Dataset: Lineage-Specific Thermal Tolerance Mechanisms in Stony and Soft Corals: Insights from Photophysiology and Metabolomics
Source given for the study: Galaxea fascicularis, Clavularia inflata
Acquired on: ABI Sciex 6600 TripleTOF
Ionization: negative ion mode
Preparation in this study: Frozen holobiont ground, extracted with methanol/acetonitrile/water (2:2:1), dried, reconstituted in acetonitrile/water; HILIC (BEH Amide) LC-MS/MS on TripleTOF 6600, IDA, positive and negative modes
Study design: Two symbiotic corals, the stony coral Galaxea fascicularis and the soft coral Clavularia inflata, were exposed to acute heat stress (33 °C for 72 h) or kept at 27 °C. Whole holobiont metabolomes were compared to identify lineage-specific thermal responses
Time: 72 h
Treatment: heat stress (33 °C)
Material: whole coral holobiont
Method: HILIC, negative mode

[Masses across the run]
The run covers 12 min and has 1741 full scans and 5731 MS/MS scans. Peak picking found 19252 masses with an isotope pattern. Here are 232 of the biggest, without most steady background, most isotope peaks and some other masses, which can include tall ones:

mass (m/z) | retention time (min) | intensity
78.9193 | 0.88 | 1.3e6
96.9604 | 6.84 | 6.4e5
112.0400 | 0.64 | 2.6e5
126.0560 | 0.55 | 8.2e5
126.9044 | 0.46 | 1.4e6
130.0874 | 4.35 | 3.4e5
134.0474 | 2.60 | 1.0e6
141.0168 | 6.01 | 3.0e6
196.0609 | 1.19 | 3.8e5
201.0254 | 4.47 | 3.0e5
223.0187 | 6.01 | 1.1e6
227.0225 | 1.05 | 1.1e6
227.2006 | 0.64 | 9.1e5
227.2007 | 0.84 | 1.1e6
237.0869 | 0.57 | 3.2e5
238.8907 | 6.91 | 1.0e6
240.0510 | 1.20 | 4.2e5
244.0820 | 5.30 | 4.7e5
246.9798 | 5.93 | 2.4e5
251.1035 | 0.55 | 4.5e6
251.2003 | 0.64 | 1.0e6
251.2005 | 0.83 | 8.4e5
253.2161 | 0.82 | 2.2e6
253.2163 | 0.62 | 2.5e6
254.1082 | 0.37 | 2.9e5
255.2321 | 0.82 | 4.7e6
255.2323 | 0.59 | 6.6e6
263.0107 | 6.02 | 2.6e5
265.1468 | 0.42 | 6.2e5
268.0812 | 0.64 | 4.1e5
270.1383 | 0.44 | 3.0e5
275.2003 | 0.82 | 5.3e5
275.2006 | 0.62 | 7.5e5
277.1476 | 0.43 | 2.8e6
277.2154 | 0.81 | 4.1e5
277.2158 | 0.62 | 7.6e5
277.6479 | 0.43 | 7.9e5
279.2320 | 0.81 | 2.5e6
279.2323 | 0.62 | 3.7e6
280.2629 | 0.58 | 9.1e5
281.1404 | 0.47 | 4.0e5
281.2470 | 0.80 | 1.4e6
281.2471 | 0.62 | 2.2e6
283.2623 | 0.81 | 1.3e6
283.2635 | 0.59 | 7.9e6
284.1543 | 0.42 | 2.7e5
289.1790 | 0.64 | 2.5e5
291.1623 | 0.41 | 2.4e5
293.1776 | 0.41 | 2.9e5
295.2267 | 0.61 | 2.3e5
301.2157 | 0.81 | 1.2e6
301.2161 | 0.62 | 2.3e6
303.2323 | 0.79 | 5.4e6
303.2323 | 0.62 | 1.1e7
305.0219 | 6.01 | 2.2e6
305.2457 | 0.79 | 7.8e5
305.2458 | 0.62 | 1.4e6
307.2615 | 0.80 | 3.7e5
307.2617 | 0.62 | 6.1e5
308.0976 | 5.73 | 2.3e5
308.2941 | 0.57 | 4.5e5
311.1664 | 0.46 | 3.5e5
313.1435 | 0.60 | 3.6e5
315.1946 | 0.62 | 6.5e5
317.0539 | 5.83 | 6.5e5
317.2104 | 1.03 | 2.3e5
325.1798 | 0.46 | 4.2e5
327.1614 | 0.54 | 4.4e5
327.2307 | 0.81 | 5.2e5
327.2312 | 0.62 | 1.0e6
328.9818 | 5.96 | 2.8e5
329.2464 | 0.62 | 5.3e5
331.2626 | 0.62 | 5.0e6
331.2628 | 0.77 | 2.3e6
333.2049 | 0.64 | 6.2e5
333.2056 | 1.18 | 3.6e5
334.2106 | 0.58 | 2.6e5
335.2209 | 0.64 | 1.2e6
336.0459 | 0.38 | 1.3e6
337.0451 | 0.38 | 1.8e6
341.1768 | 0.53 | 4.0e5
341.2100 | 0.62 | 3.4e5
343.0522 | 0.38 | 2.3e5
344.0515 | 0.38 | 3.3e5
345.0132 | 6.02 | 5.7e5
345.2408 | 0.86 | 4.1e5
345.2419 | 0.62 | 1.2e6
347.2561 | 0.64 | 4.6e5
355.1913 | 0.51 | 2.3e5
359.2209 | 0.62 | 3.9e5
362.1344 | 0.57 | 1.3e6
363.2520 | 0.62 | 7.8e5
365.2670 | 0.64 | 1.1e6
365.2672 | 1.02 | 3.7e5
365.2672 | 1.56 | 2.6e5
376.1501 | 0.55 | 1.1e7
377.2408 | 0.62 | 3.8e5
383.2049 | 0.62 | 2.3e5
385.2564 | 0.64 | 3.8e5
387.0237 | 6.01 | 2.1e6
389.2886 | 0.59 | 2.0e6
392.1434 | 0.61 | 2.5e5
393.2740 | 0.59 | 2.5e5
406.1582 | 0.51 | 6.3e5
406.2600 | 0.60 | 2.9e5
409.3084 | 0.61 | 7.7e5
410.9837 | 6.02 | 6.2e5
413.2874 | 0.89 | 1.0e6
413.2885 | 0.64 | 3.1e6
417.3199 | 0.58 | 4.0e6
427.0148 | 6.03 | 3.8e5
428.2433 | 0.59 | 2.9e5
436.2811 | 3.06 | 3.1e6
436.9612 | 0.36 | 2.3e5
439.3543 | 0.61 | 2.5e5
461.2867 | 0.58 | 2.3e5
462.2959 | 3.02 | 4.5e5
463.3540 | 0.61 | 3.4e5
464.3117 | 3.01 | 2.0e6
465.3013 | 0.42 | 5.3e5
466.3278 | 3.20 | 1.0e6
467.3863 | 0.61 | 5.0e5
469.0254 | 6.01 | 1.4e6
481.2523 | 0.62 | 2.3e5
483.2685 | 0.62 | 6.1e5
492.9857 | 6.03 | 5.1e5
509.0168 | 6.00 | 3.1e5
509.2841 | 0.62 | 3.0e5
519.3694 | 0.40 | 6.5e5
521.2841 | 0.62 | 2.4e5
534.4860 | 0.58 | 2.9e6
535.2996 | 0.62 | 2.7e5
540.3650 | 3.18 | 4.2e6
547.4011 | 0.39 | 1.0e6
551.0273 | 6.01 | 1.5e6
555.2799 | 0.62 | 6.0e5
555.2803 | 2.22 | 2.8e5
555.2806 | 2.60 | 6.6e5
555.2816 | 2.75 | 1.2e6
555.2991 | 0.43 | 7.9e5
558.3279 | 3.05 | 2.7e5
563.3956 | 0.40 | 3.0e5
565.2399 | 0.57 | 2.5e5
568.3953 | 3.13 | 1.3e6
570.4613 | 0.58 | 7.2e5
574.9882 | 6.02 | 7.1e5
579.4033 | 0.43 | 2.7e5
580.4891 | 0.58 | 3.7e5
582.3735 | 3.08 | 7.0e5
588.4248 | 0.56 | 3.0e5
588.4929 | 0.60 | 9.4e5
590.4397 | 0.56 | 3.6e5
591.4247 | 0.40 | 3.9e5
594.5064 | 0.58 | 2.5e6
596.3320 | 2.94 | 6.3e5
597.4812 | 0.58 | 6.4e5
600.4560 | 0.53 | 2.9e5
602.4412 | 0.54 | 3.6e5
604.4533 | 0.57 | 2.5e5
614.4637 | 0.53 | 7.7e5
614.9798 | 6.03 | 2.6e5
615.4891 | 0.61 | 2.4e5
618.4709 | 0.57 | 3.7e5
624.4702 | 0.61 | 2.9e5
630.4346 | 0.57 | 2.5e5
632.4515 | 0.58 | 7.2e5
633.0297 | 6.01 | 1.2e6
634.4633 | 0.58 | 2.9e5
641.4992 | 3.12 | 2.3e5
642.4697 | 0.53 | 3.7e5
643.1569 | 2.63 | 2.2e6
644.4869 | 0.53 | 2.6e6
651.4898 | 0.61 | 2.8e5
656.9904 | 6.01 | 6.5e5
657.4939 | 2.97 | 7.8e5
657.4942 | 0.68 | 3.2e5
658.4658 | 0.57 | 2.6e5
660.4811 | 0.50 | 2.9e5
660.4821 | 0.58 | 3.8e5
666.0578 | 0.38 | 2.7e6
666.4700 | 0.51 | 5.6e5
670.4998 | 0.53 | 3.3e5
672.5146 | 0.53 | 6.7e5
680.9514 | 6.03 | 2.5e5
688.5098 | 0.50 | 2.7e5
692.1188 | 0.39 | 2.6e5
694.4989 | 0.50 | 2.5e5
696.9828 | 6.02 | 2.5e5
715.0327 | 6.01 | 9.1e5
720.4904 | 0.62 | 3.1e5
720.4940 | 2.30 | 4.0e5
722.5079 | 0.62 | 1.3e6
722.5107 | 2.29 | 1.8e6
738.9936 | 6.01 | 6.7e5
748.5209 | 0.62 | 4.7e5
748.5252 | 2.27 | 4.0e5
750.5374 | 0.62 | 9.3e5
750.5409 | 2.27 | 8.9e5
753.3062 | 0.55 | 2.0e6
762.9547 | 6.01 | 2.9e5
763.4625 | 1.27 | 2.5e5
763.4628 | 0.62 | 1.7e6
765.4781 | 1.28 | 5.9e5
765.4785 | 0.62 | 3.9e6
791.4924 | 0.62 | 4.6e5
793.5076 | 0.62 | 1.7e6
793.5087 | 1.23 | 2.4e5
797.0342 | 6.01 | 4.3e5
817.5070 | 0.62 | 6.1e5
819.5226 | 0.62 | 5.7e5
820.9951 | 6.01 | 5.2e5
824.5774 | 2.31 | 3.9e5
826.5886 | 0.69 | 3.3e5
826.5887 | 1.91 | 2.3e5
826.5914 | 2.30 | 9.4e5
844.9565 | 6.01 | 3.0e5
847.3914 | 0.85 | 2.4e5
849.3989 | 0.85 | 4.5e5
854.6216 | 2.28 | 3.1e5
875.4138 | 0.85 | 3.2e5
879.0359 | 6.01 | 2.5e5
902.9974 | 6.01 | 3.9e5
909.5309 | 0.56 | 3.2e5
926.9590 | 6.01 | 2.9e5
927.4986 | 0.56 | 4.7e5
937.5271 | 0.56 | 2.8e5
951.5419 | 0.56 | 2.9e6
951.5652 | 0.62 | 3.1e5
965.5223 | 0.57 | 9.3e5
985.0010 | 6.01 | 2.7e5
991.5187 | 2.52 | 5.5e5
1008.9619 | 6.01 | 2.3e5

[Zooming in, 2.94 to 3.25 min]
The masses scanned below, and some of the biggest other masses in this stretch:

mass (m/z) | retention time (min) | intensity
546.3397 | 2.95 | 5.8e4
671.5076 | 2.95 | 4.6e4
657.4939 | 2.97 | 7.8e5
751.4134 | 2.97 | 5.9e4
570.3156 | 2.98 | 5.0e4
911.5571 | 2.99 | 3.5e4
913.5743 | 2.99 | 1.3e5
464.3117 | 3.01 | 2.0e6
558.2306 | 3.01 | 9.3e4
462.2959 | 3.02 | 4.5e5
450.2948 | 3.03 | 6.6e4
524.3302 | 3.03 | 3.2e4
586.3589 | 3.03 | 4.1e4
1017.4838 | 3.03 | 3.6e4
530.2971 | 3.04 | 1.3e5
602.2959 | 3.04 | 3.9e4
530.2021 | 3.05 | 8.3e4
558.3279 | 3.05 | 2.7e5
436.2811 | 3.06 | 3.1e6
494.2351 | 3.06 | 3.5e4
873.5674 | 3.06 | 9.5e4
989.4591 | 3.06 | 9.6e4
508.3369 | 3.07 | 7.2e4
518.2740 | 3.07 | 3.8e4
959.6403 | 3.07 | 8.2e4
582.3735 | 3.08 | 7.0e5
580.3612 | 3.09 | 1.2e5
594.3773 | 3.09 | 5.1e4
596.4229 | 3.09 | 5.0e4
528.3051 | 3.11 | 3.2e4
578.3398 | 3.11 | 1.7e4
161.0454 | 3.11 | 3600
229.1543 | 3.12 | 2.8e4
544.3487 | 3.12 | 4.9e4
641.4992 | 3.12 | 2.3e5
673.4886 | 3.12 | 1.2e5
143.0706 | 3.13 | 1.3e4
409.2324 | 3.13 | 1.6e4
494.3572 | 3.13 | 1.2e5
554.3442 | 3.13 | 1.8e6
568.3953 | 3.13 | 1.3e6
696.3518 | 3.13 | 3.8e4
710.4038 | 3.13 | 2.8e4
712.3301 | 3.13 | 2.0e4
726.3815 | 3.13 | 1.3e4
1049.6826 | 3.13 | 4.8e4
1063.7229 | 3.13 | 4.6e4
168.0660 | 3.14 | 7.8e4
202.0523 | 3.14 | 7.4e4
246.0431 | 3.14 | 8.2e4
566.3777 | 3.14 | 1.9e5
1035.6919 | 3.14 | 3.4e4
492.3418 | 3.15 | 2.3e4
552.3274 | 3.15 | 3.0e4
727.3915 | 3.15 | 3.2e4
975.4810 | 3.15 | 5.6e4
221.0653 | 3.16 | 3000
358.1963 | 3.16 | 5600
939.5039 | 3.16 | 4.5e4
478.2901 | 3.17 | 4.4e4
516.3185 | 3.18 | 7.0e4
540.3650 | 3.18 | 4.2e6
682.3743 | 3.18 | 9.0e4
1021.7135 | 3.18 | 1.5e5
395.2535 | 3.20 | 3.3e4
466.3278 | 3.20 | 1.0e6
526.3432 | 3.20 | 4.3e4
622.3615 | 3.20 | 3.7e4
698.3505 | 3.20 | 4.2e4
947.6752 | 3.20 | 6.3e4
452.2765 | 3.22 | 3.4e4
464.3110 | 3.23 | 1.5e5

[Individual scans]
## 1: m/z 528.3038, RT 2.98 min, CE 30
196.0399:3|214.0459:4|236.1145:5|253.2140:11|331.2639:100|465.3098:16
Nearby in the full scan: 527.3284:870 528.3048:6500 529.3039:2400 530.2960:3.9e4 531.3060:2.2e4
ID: [M-H]- of LPE 22:4, C27H48NO7P (rule-based lipid annotation).
Peak formulas, by exact mass: 331.2639 C22H35O2- (C5H12NO5P lost)

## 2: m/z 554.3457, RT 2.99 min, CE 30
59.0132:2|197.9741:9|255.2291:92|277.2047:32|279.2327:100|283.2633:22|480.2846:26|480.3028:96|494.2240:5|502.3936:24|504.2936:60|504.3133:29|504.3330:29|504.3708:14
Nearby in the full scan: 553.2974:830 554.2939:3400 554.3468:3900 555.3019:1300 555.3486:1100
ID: Best ion formula, uncertain: C26H53NO9P-. This scan alone may not settle the call. Some main peaks are unassigned, so the spectrum may be mixed.

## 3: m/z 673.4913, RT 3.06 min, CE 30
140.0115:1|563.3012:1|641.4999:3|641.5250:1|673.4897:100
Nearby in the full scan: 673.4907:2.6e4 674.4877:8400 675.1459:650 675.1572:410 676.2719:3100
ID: Best ion formula, uncertain: C36H70N2O7P-.

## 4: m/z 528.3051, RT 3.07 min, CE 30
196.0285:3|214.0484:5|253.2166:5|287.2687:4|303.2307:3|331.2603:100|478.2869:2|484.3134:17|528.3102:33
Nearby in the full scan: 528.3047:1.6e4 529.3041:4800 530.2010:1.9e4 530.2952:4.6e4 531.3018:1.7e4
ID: LPE 22:4, C27H48NO7P, [M-H]-; lysophosphatidylethanolamine by its class-specific fragments.
Peak formulas, by exact mass: 214.0484 C5H13NO6P-; 253.2166 C16H29O2-; 528.3102 C27H47NO7P- (precursor)

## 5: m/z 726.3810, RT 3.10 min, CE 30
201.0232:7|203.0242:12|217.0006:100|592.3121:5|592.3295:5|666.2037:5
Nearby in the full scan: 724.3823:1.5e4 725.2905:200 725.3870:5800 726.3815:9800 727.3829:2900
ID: Formula candidates: C37H60NO11S-, score 0.10.

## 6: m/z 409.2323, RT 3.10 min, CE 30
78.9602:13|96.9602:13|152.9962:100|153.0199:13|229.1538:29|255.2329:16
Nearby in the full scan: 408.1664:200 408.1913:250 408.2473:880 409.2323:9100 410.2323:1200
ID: A weak lead: LPA 16:0, C19H39O7P, [M-H]-. Confidence 0.60.
Peak formulas, by exact mass: 78.9602 O3P-; 152.9962 C3H6O5P-; 153.0199 C7H5O4-; 255.2329 C16H31O2- (C3H7O5P lost)

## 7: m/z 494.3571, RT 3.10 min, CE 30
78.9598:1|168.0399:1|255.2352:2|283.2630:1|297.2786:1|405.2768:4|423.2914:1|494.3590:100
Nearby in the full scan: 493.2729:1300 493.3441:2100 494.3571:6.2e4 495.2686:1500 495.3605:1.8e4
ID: Best ion formula, uncertain: C25H53NO6P-. May be an in-source fragment. Confidence 0.64.
Peak formulas, by exact mass: 78.9598 O3P-; 283.2630 C18H35O2-; 297.2786 C19H37O2- (C6H16NO4P lost); 405.2768 C21H42O5P- (C4H11NO lost); 494.3590 C25H53NO6P- (precursor)

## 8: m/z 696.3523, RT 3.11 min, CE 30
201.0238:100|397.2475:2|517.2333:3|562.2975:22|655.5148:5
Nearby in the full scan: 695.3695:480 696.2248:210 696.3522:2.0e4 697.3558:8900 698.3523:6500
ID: Formula candidates: C35H54NO13-, score 0.09.

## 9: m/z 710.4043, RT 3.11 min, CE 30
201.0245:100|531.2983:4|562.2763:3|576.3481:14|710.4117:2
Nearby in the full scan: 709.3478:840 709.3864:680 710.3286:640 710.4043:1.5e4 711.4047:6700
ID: Formula candidates: C37H61NO10P-, score 0.20.

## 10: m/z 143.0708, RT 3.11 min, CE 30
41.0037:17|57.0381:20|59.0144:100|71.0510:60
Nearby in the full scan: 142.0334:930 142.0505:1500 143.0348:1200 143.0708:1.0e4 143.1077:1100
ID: Likely formula C7H12O3 ([M-H]-, ion C7H11O3-). Confidence 0.98.
Peak formulas, by exact mass: 41.0037 C2HO- (C5H10O2 lost); 59.0144 C2H3O2- (C5H8O lost); 71.0510 C4H7O- (C3H4O2 lost)
Ranked candidates for C7H12O3 [M-H]-: 0.22 4-propionyl butyric acid, CCC(=O)CCCC(=O)O; 0.03 4-methyl-5-oxohexanoic acid, CC(=O)C(C)CCC(=O)O; 0.03 5-Acetylvaleric Acid, CC(=O)CCCCC(=O)O; 0.72 none of these

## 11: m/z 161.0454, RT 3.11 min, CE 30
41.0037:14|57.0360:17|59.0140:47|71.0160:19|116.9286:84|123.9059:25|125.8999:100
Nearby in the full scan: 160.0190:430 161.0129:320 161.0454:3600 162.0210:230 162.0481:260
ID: Best ion formula, uncertain: C6H9O5-. This spectrum alone may not be enough to confirm it. Some main peaks are unassigned, so the spectrum may be mixed.

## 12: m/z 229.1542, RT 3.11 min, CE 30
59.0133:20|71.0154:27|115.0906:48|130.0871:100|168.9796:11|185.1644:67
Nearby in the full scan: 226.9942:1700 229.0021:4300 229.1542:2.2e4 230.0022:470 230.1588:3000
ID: Likely formula C11H22N2O3 ([M-H]-, ion C11H21N2O3-). Confidence 0.96. Class: Carboxylic acids and derivatives.
Peak formulas, by exact mass: 59.0133 C2H3O2- (C9H18N2O lost); 130.0871 C6H12NO2- (C5H9NO lost); 185.1644 C10H21N2O- (CO2 lost)
Ranked candidates for C11H22N2O3 [M-H]-: 0.19 Valylleucine, CC(C)CC(NC(=O)C(N)C(C)C)C(=O)O; 0.10 ValylIsoleucine, CCC(C)C(NC(=O)C(N)C(C)C)C(=O)O; 0.71 none of these

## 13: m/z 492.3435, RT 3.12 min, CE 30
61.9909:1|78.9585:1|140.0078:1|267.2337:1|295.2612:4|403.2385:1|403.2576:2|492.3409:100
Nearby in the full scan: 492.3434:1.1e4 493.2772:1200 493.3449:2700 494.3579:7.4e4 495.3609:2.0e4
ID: Best ion formula, uncertain: C25H51NO6P-. This scan alone may not settle the call. Confidence 0.81.
Peak formulas, by exact mass: 78.9585 O3P-; 267.2337 C17H31O2-; 295.2612 C19H35O2- (C6H16NO4P lost); 403.2576 C21H40O5P- (C4H11NO lost); 492.3409 C25H51NO6P- (precursor)

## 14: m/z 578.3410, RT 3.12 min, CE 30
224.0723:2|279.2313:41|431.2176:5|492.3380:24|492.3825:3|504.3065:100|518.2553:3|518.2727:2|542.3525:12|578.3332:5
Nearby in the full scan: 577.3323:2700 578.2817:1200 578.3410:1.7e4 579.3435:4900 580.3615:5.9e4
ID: Likely the lipid LPC 18:2 (C26H50NO7P, [M+CH3COO]-). Confidence 0.70.
Peak formulas, by exact mass: 279.2313 C18H31O2-; 431.2176 C21H36O7P- (C7H17NO2 lost); 504.3065 C25H47NO7P- (C3H6O2 lost)

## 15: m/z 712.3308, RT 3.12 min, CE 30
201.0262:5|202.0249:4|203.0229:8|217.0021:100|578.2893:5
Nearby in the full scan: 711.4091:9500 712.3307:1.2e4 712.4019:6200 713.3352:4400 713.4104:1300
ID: Formula candidates: C38H50NO12-, score 0.47; C31H55NO15P-, score 0.27; C35H54NO12S-, score 0.25.

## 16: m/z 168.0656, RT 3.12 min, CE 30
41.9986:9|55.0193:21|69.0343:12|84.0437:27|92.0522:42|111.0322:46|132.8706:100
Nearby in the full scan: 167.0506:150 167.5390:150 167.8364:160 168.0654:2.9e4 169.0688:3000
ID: Ion formula C8H10NO3-; adduct and structure open. This scan alone may not settle the call. Some main peaks are unassigned, so the spectrum may be mixed.

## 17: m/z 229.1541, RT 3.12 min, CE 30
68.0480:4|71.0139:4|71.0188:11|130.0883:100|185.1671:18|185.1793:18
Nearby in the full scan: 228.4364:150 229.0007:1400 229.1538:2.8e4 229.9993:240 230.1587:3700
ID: Best ion formula, uncertain: C11H21N2O3-. Confidence 0.52. Class: Carboxylic acids and derivatives.
Peak formulas, by exact mass: 130.0883 C6H12NO2- (C5H9NO lost); 185.1671 C10H21N2O- (CO2 lost)
Ranked candidates for C11H22N2O3 [M-H]-: 0.20 2-(5-aminopentanoylamino)-4-methylpentanoic acid, CC(C)CC(NC(=O)CCCCN)C(=O)O; 0.05 Valylleucine, CC(C)CC(NC(=O)C(N)C(C)C)C(=O)O; 0.75 none of these

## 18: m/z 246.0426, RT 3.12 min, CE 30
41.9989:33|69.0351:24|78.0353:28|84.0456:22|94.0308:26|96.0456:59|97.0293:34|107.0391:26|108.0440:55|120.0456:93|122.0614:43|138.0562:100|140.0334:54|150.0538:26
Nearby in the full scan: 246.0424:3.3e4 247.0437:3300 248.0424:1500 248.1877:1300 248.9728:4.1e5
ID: Likely formula C9H13NO5S ([M-H]-, ion C9H12NO5S-). Confidence 0.98.
Peak formulas, by exact mass: 41.9989 CNO-; 69.0351 C4H5O- (C5H7NO4S lost); 78.0353 C5H4N- (C4H8O5S lost); 84.0456 C4H6NO- (C5H6O4S lost); 94.0308 C5H4NO- (C4H8O4S lost); 96.0456 C5H6NO- (C4H6O4S lost); 97.0293 C5H5O2- (C4H7NO3S lost); 108.0440 C6H6NO- (C3H6O4S lost); 120.0456 C7H6NO- (C2H6O4S lost); 122.0614 C7H8NO- (C2H4O4S lost); 138.0562 C7H8NO2- (C2H4O3S lost)

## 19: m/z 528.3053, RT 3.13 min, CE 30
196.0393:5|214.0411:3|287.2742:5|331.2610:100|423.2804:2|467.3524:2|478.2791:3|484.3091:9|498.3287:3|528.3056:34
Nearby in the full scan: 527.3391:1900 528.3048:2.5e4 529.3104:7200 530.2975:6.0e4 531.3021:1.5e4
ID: LPE 22:4, C27H48NO7P, [M-H]-; lysophosphatidylethanolamine by its class-specific fragments.
Peak formulas, by exact mass: 287.2742 C21H35-; 331.2610 C22H35O2- (C5H12NO5P lost); 528.3056 C27H47NO7P- (precursor)

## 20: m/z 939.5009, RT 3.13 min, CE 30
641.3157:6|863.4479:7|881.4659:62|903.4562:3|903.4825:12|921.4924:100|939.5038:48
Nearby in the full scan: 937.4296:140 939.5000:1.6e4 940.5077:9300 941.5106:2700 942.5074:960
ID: Neutral losses: H2O to 921.4924, 2 H2O to 903.4825.

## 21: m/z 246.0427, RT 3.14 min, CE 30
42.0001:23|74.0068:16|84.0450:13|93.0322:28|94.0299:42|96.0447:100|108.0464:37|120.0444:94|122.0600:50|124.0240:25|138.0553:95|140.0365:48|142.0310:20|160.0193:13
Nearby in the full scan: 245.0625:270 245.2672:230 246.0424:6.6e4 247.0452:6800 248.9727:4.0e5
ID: Likely formula C9H13NO5S ([M-H]-, ion C9H12NO5S-). Confidence 0.98.
Peak formulas, by exact mass: 74.0068 C2H4NS- (C7H8O5 lost); 84.0450 C4H6NO- (C5H6O4S lost); 94.0299 C5H4NO- (C4H8O4S lost); 96.0447 C5H6NO- (C4H6O4S lost); 108.0464 C6H6NO- (C3H6O4S lost); 120.0444 C7H6NO- (C2H6O4S lost); 122.0600 C7H8NO- (C2H4O4S lost); 124.0240 C2H6NO5- (C7H6S lost); 138.0553 C7H8NO2- (C2H4O3S lost); 140.0365 C6H6NO3- (C3H6O2S lost)

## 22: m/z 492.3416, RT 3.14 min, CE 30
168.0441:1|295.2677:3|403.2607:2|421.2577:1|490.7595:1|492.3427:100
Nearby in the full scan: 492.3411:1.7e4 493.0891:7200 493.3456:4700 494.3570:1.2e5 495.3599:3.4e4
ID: Best ion formula, uncertain: C25H51NO6P-. This scan alone may not settle the call.

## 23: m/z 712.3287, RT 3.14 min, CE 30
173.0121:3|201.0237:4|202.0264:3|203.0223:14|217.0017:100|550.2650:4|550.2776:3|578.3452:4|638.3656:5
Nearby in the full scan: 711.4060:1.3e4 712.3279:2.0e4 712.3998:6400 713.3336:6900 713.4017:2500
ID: Formula candidates: C35H54NO12S-, score 0.10.

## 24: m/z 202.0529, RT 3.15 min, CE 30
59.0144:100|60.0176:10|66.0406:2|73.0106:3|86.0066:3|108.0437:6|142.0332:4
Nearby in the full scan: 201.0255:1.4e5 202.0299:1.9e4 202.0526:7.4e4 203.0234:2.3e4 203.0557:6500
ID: Precursor ion composition C8H12NO3S-; no structure assigned.
Peak formulas, by exact mass: 59.0144 C2H3O2- (C6H9NOS lost); 108.0437 C6H6NO- (C2H6O2S lost)

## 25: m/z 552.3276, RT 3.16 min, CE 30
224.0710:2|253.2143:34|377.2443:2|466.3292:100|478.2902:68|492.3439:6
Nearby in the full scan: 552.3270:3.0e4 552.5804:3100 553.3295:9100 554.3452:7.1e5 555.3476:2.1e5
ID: Formula candidates: C28H46N3O8-, score 0.19. Neutral losses: C3H2O3 to 466.3292.

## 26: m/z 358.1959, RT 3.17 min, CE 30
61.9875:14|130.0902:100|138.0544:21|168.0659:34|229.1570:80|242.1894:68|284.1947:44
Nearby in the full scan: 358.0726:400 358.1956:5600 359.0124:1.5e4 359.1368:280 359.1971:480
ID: Neutral losses: C2H2O3 to 284.1947, C5H7NO3 to 229.1570.

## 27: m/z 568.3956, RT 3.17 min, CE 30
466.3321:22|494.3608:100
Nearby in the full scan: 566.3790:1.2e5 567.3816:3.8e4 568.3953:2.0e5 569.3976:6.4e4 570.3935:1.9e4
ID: Best ion formula, uncertain: C28H59NO8P-. Confidence 0.51.
Peak formulas, by exact mass: 466.3321 C23H49NO6P- (C5H10O2 lost); 494.3608 C25H53NO6P- (C3H6O2 lost)

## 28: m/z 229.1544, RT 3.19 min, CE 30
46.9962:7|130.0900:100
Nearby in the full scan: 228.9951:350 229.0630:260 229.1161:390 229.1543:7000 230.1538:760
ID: Ion formula C11H21N2O3-; adduct and structure open. This scan alone may not settle the call. Some main peaks are unassigned, so the spectrum may be mixed.

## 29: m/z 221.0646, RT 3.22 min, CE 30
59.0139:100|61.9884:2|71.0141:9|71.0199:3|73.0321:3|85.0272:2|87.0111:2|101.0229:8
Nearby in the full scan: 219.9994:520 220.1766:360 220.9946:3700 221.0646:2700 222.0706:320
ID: Likely formula C8H14O7 ([M-H]-, ion C8H13O7-). Confidence 0.94.
Peak formulas, by exact mass: 59.0139 C2H3O2- (C6H10O5 lost); 71.0141 C3H3O2- (C5H10O5 lost); 101.0229 C4H5O3- (C4H8O4 lost)
Ranked candidates for C8H14O7 [M-H]-: 0.11 CC(=O)OC(C(=O)CO)C(O)C(O)CO (in silico); 0.03 [(3S,4R,5R)-3,4,5,6-tetrahydroxy-2-oxohexyl] acetate, CC(=O)OCC(=O)C(O)C(O)C(O)CO; 0.86 none of these

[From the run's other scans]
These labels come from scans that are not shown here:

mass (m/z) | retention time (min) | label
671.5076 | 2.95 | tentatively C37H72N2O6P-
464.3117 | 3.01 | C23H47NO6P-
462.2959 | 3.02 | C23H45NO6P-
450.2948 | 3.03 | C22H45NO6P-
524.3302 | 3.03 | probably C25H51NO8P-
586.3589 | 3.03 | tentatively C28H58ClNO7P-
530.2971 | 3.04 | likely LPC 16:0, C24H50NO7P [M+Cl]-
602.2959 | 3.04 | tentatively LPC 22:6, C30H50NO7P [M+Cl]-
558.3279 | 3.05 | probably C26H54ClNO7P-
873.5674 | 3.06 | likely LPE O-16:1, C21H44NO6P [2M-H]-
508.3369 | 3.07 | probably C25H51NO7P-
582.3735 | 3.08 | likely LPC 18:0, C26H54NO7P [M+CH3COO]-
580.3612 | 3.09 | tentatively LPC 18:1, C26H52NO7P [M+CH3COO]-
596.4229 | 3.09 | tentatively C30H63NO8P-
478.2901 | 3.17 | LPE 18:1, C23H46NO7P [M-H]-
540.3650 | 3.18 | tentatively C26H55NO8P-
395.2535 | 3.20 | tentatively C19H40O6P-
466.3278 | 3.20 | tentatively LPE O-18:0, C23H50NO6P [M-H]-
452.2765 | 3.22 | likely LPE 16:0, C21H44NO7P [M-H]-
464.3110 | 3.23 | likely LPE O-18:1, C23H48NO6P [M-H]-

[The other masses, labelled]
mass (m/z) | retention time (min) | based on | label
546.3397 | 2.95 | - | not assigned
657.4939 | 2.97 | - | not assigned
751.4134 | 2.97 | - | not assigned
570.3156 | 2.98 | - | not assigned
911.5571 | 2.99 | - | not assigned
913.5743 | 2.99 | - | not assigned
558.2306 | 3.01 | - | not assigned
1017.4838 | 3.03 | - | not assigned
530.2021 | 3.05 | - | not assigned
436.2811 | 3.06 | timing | probably [M-H]- of the molecule that gives 873.5674 (likely LPE O-16:1)
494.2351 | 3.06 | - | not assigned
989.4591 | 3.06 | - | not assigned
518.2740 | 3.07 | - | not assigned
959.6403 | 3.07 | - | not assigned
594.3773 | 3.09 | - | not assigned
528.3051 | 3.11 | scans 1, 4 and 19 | LPE 22:4, C27H48NO7P [M-H]-
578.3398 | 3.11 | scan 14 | likely LPC 18:2, C26H50NO7P [M+CH3COO]-
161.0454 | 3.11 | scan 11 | tentatively C6H9O5- (the spectrum may be mixed)
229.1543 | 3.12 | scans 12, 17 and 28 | probably C11H22N2O3 [M-H]-
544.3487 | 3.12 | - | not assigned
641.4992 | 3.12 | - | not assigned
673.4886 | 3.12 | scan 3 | tentatively C36H70N2O7P-
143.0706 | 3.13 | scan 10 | probably C7H12O3 [M-H]-
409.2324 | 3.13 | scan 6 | tentatively LPA 16:0, C19H39O7P [M-H]-
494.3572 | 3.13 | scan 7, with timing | C25H53NO6P-, probably an in-source fragment of the molecule that gives 568.3953 (tentatively C28H59NO8P-)
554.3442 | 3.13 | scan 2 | tentatively C26H53NO9P- (the spectrum may be mixed)
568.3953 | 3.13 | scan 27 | tentatively C28H59NO8P-
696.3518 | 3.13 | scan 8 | not assigned
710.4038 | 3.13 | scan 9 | not assigned
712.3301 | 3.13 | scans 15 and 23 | not assigned
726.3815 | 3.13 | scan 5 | not assigned
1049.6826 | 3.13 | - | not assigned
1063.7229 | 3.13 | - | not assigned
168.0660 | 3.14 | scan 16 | probably C8H10NO3- (the spectrum may be mixed)
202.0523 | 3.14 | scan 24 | C8H12NO3S-
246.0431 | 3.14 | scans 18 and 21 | probably C9H13NO5S [M-H]-
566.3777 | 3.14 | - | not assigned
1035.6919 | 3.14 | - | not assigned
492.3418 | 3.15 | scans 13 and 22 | tentatively C25H51NO6P-
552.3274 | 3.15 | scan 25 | not assigned
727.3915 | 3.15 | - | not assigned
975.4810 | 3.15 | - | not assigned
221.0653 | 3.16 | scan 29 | probably C8H14O7 [M-H]-
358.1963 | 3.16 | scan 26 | not assigned
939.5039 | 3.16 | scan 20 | not assigned
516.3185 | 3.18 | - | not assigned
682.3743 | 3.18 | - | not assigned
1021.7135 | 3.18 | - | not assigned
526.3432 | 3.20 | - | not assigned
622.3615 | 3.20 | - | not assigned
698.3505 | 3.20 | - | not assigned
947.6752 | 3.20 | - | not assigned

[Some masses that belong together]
- At 3.06 min, 2 masses probably come from one molecule, likely LPE O-16:1 (C21H44NO6P): 873.5674 [2M-H]- and 436.2811 [M-H]-.